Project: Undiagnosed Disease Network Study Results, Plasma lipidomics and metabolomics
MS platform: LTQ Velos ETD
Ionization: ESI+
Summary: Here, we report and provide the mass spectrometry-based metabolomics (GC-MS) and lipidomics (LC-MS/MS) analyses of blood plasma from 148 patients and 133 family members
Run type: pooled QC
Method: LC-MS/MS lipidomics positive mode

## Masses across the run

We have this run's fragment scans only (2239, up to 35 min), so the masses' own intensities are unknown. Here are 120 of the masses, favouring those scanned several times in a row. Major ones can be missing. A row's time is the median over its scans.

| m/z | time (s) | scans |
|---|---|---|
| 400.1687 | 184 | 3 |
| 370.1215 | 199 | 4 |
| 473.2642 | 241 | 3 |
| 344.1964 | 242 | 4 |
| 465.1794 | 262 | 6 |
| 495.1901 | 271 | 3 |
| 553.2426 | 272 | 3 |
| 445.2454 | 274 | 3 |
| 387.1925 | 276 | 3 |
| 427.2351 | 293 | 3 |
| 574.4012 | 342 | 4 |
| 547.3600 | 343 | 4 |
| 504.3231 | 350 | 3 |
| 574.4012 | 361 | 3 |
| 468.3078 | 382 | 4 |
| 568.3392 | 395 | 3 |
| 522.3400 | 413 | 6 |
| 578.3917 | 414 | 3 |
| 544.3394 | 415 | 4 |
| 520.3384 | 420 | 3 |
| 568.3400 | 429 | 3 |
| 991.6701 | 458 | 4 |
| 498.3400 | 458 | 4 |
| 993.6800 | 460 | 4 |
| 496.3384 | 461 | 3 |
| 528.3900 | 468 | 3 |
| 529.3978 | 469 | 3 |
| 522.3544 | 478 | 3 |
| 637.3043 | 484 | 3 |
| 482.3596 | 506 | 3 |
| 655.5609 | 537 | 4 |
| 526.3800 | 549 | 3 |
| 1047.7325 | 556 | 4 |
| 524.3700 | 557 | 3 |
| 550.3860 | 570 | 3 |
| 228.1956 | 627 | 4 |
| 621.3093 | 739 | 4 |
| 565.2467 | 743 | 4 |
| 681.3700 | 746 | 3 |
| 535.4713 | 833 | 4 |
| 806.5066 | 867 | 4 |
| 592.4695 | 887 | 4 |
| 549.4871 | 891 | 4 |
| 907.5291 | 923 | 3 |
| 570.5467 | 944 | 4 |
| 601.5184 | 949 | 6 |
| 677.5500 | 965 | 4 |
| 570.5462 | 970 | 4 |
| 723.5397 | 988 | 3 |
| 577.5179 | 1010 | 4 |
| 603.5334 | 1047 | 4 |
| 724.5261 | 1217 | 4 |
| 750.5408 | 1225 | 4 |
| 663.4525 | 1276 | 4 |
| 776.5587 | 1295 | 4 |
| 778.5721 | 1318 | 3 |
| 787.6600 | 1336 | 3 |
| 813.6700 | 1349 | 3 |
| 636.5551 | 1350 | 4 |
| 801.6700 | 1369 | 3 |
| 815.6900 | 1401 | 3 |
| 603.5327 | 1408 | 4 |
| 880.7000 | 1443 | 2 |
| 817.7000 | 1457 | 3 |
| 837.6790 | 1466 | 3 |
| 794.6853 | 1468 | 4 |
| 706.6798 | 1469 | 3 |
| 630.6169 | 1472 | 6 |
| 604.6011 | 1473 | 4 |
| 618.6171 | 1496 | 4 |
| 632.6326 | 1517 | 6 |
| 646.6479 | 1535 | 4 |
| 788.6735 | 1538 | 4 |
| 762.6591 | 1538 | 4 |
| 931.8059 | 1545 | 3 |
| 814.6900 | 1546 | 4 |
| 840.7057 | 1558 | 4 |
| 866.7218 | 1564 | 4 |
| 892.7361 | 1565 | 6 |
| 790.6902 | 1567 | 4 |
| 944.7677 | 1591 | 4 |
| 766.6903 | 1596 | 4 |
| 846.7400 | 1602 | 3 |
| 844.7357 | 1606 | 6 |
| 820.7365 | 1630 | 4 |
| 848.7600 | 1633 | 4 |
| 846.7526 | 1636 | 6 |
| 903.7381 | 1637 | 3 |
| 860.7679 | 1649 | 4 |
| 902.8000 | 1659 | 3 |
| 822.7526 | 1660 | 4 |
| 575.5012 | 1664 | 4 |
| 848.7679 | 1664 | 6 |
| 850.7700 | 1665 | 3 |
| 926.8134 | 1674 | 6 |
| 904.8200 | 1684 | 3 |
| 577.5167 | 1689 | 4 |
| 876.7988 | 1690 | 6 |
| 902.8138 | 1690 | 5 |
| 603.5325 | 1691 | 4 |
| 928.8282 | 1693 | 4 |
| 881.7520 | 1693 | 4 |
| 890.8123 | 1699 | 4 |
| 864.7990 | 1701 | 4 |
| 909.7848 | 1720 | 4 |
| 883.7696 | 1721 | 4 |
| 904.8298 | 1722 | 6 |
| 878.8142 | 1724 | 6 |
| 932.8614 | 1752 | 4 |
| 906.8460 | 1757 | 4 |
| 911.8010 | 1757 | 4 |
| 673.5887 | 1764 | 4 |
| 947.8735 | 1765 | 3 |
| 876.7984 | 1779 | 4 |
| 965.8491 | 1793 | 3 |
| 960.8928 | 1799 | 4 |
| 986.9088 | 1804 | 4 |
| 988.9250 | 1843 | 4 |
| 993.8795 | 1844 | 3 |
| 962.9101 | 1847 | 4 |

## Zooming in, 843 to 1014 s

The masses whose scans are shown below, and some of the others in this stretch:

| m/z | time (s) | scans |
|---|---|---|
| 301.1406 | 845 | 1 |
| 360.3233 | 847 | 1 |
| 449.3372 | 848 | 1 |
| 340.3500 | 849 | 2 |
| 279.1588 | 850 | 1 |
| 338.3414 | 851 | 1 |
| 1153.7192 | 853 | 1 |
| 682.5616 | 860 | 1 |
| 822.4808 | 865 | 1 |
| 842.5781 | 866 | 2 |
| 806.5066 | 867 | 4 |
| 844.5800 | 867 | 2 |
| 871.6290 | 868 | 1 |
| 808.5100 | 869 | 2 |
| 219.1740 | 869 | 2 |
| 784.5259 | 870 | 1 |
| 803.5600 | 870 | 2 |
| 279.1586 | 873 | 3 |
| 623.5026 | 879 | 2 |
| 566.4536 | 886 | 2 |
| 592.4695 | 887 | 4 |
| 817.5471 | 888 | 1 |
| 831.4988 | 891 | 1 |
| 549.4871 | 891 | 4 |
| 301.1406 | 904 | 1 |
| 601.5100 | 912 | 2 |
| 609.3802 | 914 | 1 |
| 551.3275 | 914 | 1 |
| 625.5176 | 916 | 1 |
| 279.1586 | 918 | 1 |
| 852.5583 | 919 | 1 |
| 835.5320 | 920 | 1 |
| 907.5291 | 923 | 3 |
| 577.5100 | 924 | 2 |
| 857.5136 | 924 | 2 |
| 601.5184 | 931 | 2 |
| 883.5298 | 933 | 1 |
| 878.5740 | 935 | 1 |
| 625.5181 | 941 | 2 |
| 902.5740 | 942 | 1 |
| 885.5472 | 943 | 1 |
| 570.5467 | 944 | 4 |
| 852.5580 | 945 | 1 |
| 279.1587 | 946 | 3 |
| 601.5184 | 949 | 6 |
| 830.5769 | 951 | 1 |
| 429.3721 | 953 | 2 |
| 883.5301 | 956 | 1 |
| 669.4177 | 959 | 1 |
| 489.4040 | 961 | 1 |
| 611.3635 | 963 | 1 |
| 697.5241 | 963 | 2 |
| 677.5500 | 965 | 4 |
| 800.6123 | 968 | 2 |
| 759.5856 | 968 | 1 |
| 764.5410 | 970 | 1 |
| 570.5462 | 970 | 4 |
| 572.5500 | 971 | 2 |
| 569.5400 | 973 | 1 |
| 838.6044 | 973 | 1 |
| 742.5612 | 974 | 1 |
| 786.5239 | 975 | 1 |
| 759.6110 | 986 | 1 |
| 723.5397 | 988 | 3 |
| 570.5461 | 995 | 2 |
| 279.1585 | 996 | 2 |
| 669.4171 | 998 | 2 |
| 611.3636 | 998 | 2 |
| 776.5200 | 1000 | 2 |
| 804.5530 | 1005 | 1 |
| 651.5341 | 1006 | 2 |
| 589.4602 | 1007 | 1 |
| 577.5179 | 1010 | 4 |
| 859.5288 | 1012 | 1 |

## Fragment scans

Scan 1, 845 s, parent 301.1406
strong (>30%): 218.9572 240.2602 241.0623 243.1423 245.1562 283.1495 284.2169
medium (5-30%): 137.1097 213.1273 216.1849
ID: Ion formula C16H22NaO4+; adduct and structure open. This ion alone may not settle the call. Much of the strong signal is not assigned to this ion.

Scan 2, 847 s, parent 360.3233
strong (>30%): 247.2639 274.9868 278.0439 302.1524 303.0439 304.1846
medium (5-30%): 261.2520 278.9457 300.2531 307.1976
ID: Ion formula C22H43NNaO+; adduct and structure open. This ion alone may not settle the call. Much of the strong signal is not assigned to this ion.

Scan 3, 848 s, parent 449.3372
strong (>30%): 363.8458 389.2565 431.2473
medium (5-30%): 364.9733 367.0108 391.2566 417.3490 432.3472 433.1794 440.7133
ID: Best ion formula, uncertain: C26H45N2O4+. A better scan would help confirm this. Much of the strong signal is not assigned to this ion.

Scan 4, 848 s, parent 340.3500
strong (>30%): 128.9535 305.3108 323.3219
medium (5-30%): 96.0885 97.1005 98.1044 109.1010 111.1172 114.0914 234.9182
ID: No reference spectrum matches. No formula scored well. Fragments with one fitting formula: 114.0914 C6H12NO+, 111.1172 C8H15+, 109.1010 C8H13+, 97.1005 C7H13+.

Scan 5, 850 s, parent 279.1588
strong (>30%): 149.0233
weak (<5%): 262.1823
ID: Tentatively Dibutyl phthalate, CCCCOC(=O)c1ccccc1C(=O)OCCCC or a related isomer (C16H22O4, [M+H]+). Class: Benzene and substituted derivatives.
Peak formulas, by exact mass: 149.0233: C8H5O3+

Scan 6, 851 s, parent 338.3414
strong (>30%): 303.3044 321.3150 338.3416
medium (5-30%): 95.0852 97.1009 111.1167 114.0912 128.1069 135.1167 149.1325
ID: Lipid FA 22:1 amide (C22H43NO, [M+H]+), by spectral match.
Peak formulas, by exact mass: 97.1009: C7H13+ | 111.1167: C8H15+ | 114.0912: C6H12NO+ | 128.1069: C7H14NO+ | 135.1167: C10H15+ | 149.1325: C11H17+ | 303.3044: C22H39+ (H2O + NH3 lost) | 321.3150: C22H41O+ (NH3 lost) | 338.3416: C22H44NO+ (precursor)

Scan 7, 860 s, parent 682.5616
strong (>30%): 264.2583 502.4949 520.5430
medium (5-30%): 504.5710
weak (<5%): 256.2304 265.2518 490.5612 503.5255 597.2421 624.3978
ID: Best ion formula, uncertain: C40H76NO7+. A better scan would help confirm this.

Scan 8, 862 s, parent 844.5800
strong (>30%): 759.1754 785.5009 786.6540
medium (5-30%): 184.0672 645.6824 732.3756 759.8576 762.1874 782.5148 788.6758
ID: Best ion formula, uncertain: C49H83NO8P+. A better scan would help confirm this. Much of the strong signal is not assigned to this ion.

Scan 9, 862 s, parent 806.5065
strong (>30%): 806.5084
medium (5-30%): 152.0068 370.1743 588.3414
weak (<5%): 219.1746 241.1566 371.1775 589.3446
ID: Tentatively CC(C)Cc1cc(Cn2c(=O)n(Cc3cc(CC(C)C)c(O)c(C(C)(C)C)c3)c(=O)n(Cc3cc(CC(C)C)c(O)c(C(C)(C)C)c3)c2=O)cc(C(C)(C)C)c1O or a related isomer (C48H69N3O6, [M+Na]+).
Peak formulas, by exact mass: 152.0068: C3H3N3NaO3+ | 219.1746: C15H23O+ | 241.1566: C15H22NaO+ | 806.5084: C48H69N3NaO6+ (precursor)

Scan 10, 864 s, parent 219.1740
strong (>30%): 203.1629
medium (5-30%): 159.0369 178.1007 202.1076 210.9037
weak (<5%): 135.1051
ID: Best ion formula, uncertain: C15H23O+. A better scan would help confirm this. Much of the strong signal is not assigned to this ion.

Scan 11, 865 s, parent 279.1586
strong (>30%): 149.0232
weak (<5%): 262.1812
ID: C16H23O4+; most likely C16H22O4 as [M+H]+. No structure assigned.
Peak formulas, by exact mass: 149.0232: C8H5O3+
Candidates for C16H22O4 [M+H]+, with the chance of each: Dibutyl phthalate, CCCCOC(=O)c1ccccc1C(=O)OCCCC: 27% | Diisobutyl phthalate, CC(C)COC(=O)c1ccccc1C(=O)OCC(C)C: 7% | Octyl hydrogen phthalate, CCCCCCCCOC(=O)c1ccccc1C(=O)O: 6% | none of these: 60%

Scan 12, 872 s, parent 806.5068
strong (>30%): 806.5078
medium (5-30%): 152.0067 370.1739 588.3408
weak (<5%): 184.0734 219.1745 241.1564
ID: Tentatively CC(C)Cc1cc(Cn2c(=O)n(Cc3cc(CC(C)C)c(O)c(C(C)(C)C)c3)c(=O)n(Cc3cc(CC(C)C)c(O)c(C(C)(C)C)c3)c2=O)cc(C(C)(C)C)c1O or a related isomer (C48H69N3O6, [M+Na]+).
Peak formulas, by exact mass: 152.0067: C3H3N3NaO3+ | 219.1745: C15H23O+ | 241.1564: C15H22NaO+ | 370.1739: C18H25N3NaO4+ | 806.5078: C48H69N3NaO6+ (precursor)

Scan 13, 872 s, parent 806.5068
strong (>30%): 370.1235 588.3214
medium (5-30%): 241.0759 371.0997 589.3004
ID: C48H69N3NaO6+; most likely C48H69N3O6 as [M+Na]+. No structure assigned. Class: Benzene and substituted derivatives. A better scan would help confirm this.
Peak formulas, by exact mass: 241.0759: C17H9N2+ | 370.1235: C27H16NO+ | 371.0997: C20H16N2NaO4+

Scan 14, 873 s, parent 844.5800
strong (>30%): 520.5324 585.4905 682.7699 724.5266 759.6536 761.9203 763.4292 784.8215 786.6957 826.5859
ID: Best ion formula, uncertain: C49H83NO8P+. A better scan would help confirm this.

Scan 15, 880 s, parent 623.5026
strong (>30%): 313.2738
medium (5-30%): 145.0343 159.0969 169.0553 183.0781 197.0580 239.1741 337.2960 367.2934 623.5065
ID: C41H67O4+; most likely C41H68O5 as [M+H-H2O]+. No structure assigned. Class: Glycerolipids. A better scan would help confirm this.
Peak formulas, by exact mass: 313.2738: C19H37O3+ | 623.5065: C41H67O4+ (precursor)

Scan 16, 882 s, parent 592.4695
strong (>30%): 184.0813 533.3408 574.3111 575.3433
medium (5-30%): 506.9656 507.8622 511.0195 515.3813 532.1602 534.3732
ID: Ion formula C32H67NO6P+; adduct and structure open. A better scan would help confirm this. Much of the strong signal is not assigned to this ion.

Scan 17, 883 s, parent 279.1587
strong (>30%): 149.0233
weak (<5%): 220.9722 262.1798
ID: C16H23O4+; most likely C16H22O4 as [M+H]+. No structure assigned.
Peak formulas, by exact mass: 149.0233: C8H5O3+

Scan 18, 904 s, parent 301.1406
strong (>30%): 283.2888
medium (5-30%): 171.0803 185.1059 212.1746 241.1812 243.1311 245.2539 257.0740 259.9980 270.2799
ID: Best ion formula, uncertain: C16H22NaO4+. A better scan would help confirm this. Much of the strong signal is not assigned to this ion.

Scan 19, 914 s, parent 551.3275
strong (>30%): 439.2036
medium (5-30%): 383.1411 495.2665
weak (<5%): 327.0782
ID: [M+H]+ of C34H47O4P; best candidate, uncertain: bis(2,4-ditert-butylphenyl) phenyl phosphate, CC(C)(C)c1ccc(OP(=O)(Oc2ccccc2)Oc2ccc(C(C)(C)C)cc2C(C)(C)C)c(C(C)(C)C)c1.
Peak formulas, by exact mass: 383.1411: C22H24O4P+ | 439.2036: C26H32O4P+ | 495.2665: C30H40O4P+ (C4H8 lost)
Candidates for C34H47O4P [M+H]+, with the chance of each: bis(2,4-ditert-butylphenyl) phenyl phosphate, CC(C)(C)c1ccc(OP(=O)(Oc2ccccc2)Oc2ccc(C(C)(C)C)cc2C(C)(C)C)c(C(C)(C)C)c1: 55% | none of these: 45%

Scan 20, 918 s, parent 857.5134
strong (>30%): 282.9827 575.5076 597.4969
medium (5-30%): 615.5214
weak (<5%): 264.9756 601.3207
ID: Probably PI 34:2, C43H79O13P, as [M+Na]+. A better scan would help confirm this.
Peak formulas, by exact mass: 282.9827: C5H9NaO10P+ | 597.4969: C34H71NaO4P+

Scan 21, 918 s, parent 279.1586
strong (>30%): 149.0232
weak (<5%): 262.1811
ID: C16H23O4+; most likely C16H22O4 as [M+H]+. No structure assigned.
Peak formulas, by exact mass: 149.0232: C8H5O3+
Candidates for C16H22O4 [M+H]+, with the chance of each: Diisobutyl phthalate, CC(C)COC(=O)c1ccccc1C(=O)OCC(C)C: 29% | Dibutyl phthalate, CCCCOC(=O)c1ccccc1C(=O)OCCCC: 8% | Octyl hydrogen phthalate, CCCCCCCCOC(=O)c1ccccc1C(=O)O: 6% | none of these: 57%

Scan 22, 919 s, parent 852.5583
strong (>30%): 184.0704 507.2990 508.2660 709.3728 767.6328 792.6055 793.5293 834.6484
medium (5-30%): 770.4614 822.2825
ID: Comes out with scan 20, and the two masses fit one molecule, C43H79O13P, as [M+Na]+ there and [M+NH4]+ here. The ion is then C43H83NO13P+.

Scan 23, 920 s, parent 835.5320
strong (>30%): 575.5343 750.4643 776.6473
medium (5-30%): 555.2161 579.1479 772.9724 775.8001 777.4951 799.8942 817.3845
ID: Elutes with scan 20, and the two masses fit one molecule, C43H79O13P, as [M+Na]+ there and [M+H]+ here. Without that clue: Best ion formula, uncertain: C48H76NaO10+.

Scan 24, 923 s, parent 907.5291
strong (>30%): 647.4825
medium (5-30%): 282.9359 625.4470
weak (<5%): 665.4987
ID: C47H81NaO13P+; most likely C47H81O13P as [M+Na]+. No structure assigned. Class: Glycerophospholipids. A better scan would help confirm this.
Peak formulas, by exact mass: 625.4470: C39H61O6+ | 647.4825: C37H68NaO7+

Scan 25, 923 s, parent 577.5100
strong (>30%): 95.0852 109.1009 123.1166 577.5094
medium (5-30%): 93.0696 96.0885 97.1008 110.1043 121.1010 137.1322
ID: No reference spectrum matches. Ranked ion formulas (unconfirmed): C37H70O2P+, score 0.80. Fragments with one fitting formula: 137.1322 C10H17+, 123.1166 C9H15+, 121.1010 C9H13+, 109.1009 C8H13+, 97.1008 C7H13+, 95.0852 C7H11+, 93.0696 C7H9+.

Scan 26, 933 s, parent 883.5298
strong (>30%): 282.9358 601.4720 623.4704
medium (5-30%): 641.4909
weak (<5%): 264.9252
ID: Probably PI 38:6, C47H79O13P, as [M+H]+. A better scan would help confirm this.
Peak formulas, by exact mass: 601.4720: C38H66O3P+ | 623.4704: C33H67O10+

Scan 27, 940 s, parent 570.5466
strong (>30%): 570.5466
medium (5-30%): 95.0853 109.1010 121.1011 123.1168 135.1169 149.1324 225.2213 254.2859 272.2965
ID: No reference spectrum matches. No formula scored well. Fragments with one fitting formula: 149.1324 C11H17+, 135.1169 C10H15+, 123.1168 C9H15+, 121.1011 C9H13+, 109.1010 C8H13+, 95.0853 C7H11+.

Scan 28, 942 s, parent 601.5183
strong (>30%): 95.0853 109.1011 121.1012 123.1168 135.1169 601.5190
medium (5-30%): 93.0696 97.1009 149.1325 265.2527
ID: C39H69O4+; most likely C39H70O5 as [M+H-H2O]+. No structure assigned.
Peak formulas, by exact mass: 93.0696: C7H9+ | 95.0853: C7H11+ | 97.1009: C7H13+ | 109.1011: C8H13+ | 121.1012: C9H13+ | 123.1168: C9H15+ | 135.1169: C10H15+ | 149.1325: C11H17+ | 265.2527: C18H33O+ | 601.5190: C39H69O4+ (precursor)

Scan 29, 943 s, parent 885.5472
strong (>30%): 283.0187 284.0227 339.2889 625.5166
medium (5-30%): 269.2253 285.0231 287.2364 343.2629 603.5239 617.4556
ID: Best ion formula, uncertain: C47H82O13P+.
Peak formulas, by exact mass: 269.2253: C20H29+ | 287.2364: C20H31O+ | 339.2889: C21H39O3+ | 343.2629: C23H35O2+ | 617.4556: C34H66O7P+

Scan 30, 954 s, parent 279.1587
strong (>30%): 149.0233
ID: C16H23O4+; most likely C16H22O4 as [M+H]+. No structure assigned.
Peak formulas, by exact mass: 149.0233: C8H5O3+
Candidates for C16H22O4 [M+H]+, with the chance of each: Diisobutyl phthalate, CC(C)COC(=O)c1ccccc1C(=O)OCC(C)C: 29% | Dibutyl phthalate, CCCCOC(=O)c1ccccc1C(=O)OCCCC: 8% | Octyl hydrogen phthalate, CCCCCCCCOC(=O)c1ccccc1C(=O)O: 6% | none of these: 57%

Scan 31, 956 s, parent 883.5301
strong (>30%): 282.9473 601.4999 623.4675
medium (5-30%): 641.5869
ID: Ion formula C45H81NaO13P+; adduct and structure open. A better scan would help confirm this.
Peak formulas, by exact mass: 282.9473: C6H4O11P+ | 601.4999: C42H65O2+ | 641.5869: C43H77O3+

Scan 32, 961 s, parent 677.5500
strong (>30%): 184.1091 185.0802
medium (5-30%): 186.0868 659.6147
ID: Best ion formula, uncertain: C37H76N2O6P+. The selected precursor is its M+2 isotope peak.

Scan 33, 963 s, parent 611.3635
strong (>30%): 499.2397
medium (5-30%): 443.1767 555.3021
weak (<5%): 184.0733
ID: Best ion formula, uncertain: C40H52O3P+.
Peak formulas, by exact mass: 443.1767: C28H28O3P+ | 499.2397: C32H36O3P+ | 555.3021: C36H44O3P+ (C4H8 lost)
Candidates for C40H51O3P [M+H]+, with the chance of each: CC(C)(C)c1ccc(OP(Oc2ccc(-c3ccccc3)cc2)Oc2ccc(C(C)(C)C)cc2C(C)(C)C)c(C(C)(C)C)c1 (in silico): 10% | none of these: 90%

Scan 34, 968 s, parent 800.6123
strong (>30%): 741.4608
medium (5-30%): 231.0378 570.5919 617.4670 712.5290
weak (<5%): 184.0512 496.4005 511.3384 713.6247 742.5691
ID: Best ion formula, uncertain: C45H87NO8P+. A better scan would help confirm this. Much of the strong signal is not assigned to this ion.

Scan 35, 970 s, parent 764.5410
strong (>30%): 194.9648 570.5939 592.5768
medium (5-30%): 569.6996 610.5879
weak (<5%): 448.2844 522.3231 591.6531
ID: Best ion formula, uncertain: C40H79NO10P+. A better scan would help confirm this.

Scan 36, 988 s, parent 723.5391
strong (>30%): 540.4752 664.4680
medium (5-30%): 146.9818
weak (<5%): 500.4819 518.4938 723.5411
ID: A weak lead: SM 34:2;O2, C39H77N2O6P, [M+Na]+.
Peak formulas, by exact mass: 146.9818: C2H5NaO4P+ | 664.4680: C36H68NNaO6P+ (C3H9N lost) | 723.5411: C39H77N2NaO6P+ (precursor)

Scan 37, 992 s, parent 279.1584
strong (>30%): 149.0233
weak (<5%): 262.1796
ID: C16H23O4+; most likely C16H22O4 as [M+H]+. No structure assigned. Class: Benzene and substituted derivatives.
Peak formulas, by exact mass: 149.0233: C8H5O3+
Candidates for C16H22O4 [M+H]+, with the chance of each: Diisobutyl phthalate, CC(C)COC(=O)c1ccccc1C(=O)OCC(C)C: 29% | Dibutyl phthalate, CCCCOC(=O)c1ccccc1C(=O)OCCCC: 6% | Octyl hydrogen phthalate, CCCCCCCCOC(=O)c1ccccc1C(=O)O: 5% | none of these: 60%

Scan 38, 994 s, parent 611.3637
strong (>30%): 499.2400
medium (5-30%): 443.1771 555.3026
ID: Best ion formula, uncertain: C40H52O3P+.
Peak formulas, by exact mass: 443.1771: C28H28O3P+ | 499.2400: C32H36O3P+ | 555.3026: C36H44O3P+ (C4H8 lost)
Candidates for C40H51O3P [M+H]+, with the chance of each: CC(C)(C)c1ccc(OP(Oc2ccc(-c3ccccc3)cc2)Oc2ccc(C(C)(C)C)cc2C(C)(C)C)c(C(C)(C)C)c1 (in silico): 10% | none of these: 90%

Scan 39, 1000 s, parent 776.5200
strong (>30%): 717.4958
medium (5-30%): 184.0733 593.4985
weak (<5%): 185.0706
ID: Best ion formula, uncertain: C44H75NO8P+. A better scan would help confirm this. Much of the strong signal is not assigned to this ion.

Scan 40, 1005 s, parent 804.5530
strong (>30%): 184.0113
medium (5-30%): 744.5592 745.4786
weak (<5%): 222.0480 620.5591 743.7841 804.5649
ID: Best ion formula, uncertain: C46H79NO8P+. A better scan would help confirm this.

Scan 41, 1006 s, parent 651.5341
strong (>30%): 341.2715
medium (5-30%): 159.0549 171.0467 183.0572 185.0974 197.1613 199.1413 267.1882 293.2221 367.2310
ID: Best ion formula, uncertain: C43H71O4+. A better scan would help confirm this.

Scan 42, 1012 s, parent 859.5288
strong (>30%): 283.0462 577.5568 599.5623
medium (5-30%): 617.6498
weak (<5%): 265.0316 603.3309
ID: Best ion formula, uncertain: C43H81NaO13P+. A better scan would help confirm this.

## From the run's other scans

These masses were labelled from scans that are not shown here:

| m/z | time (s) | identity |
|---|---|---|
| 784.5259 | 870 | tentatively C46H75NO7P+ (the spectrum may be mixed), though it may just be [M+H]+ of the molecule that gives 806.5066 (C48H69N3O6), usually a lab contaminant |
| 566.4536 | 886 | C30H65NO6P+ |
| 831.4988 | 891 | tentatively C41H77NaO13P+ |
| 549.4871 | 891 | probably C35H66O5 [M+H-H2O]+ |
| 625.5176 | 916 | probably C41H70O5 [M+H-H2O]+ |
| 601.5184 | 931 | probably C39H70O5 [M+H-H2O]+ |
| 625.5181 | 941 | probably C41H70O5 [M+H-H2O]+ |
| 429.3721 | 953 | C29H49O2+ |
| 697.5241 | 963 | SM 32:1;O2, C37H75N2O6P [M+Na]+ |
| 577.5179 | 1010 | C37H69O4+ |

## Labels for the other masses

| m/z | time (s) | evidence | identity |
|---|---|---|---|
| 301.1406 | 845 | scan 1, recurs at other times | probably C16H22NaO4+ (the spectrum may be mixed) (perhaps background, or a peak's tail) |
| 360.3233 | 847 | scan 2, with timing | probably [M+Na]+ of the molecule that gives 338.3414 (putatively FA 22:1 amide), usually a lab contaminant |
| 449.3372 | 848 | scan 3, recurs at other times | tentatively C26H45N2O4+ (the spectrum may be mixed) (perhaps background, or a peak's tail) |
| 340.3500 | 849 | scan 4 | unknown |
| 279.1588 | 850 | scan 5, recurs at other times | tentatively Dibutyl phthalate or an isomer, C16H22O4 [M+H]+, usually a lab contaminant (perhaps background, or a peak's tail) |
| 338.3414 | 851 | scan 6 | putatively FA 22:1 amide, C22H43NO [M+H]+, usually a lab contaminant |
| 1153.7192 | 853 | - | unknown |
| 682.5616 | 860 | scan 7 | tentatively C40H76NO7+ |
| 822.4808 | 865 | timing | probably [M+K]+ of the molecule that gives 806.5066 (C48H69N3O6), usually a lab contaminant |
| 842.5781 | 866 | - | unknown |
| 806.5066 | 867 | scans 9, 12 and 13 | tentatively CC(C)Cc1cc(Cn2c(=O)n(Cc3cc(CC(C)C)c(O)c(C(C)(C)C)c3)c(=O)n(Cc3cc(CC(C)C)c(O)c(C(C)(C)C)c3)c2=O)cc(C(C)(C)C)c1O or an isomer, C48H69N3O6 [M+Na]+, usually a lab contaminant |
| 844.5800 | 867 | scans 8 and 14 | tentatively C49H83NO8P+ (the spectrum may be mixed) |
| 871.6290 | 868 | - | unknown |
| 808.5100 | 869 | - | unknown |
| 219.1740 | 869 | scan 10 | tentatively C15H23O+ (the spectrum may be mixed) |
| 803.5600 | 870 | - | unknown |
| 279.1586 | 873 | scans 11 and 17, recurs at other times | probably C16H22O4 [M+H]+ (perhaps background, or a peak's tail) |
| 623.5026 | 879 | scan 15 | probably C41H68O5 [M+H-H2O]+ |
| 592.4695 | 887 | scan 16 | probably C32H67NO6P+ (the spectrum may be mixed) |
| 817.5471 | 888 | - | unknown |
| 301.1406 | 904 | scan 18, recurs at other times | tentatively C16H22NaO4+ (the spectrum may be mixed) (perhaps background, or a peak's tail) |
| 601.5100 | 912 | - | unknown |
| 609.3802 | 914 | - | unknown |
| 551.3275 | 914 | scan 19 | tentatively bis(2,4-ditert-butylphenyl) phenyl phosphate, C34H47O4P [M+H]+, usually a lab contaminant |
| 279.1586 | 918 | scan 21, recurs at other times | probably C16H22O4 [M+H]+ (perhaps background, or a peak's tail) |
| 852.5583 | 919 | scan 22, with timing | probably [M+NH4]+ of the molecule that gives 857.5136 (likely PI 34:2) |
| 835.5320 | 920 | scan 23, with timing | tentatively C48H76NaO10+, though it may just be [M+H]+ of the molecule that gives 857.5136 (likely PI 34:2) |
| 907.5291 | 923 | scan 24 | probably C47H81O13P [M+Na]+ |
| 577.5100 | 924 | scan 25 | unknown |
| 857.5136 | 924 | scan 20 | likely PI 34:2, C43H79O13P [M+Na]+ |
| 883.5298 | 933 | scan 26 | likely PI 38:6, C47H79O13P [M+H]+ |
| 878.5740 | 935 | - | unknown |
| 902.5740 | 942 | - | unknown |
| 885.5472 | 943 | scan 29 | tentatively C47H82O13P+ |
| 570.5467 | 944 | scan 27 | unknown |
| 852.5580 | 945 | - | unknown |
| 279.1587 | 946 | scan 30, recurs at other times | probably C16H22O4 [M+H]+ (perhaps background, or a peak's tail) |
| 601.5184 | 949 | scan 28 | probably C39H70O5 [M+H-H2O]+ |
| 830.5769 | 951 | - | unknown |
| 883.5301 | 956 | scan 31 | probably C45H81NaO13P+ |
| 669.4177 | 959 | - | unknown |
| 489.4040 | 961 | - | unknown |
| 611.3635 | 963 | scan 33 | tentatively C40H52O3P+ |
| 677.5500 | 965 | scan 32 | perhaps an isotope peak of C37H76N2O6P+ |
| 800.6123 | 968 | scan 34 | tentatively C45H87NO8P+ (the spectrum may be mixed) |
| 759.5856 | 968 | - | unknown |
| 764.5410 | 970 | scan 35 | tentatively C40H79NO10P+ |
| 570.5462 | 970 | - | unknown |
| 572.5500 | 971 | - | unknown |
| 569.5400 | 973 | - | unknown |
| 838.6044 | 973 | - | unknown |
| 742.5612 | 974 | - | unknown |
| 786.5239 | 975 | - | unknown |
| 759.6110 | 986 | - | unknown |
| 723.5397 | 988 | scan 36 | tentatively SM 34:2;O2, C39H77N2O6P [M+Na]+ |
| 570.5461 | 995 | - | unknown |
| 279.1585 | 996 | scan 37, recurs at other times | probably C16H22O4 [M+H]+ (perhaps background, or a peak's tail) |
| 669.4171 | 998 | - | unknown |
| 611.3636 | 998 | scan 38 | tentatively C40H52O3P+ |
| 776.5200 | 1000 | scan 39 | tentatively C44H75NO8P+ (the spectrum may be mixed) |
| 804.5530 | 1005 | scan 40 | tentatively C46H79NO8P+ |
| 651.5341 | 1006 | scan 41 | tentatively C43H71O4+ |
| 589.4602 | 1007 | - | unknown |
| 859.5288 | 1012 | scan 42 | tentatively C43H81NaO13P+ |

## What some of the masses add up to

- At 851 s, 2 masses probably come from one molecule, putatively FA 22:1 amide (C22H43NO), usually a lab contaminant: 338.3414 [M+H]+ and 360.3233 [M+Na]+.
- At 867 s, 2 masses probably come from one molecule, tentatively CC(C)Cc1cc(Cn2c(=O)n(Cc3cc(CC(C)C)c(O)c(C(C)(C)C)c3)c(=O)n(Cc3cc(CC(C)C)c(O)c(C(C)(C)C)c3)c2=O)cc(C(C)(C)C)c1O or an isomer (C48H69N3O6), usually a lab contaminant: 806.5066 [M+Na]+ and 822.4808 [M+K]+.
- At 924 s, 2 masses probably come from one molecule, likely PI 34:2 (C43H79O13P): 857.5136 [M+Na]+ and 852.5583 [M+NH4]+.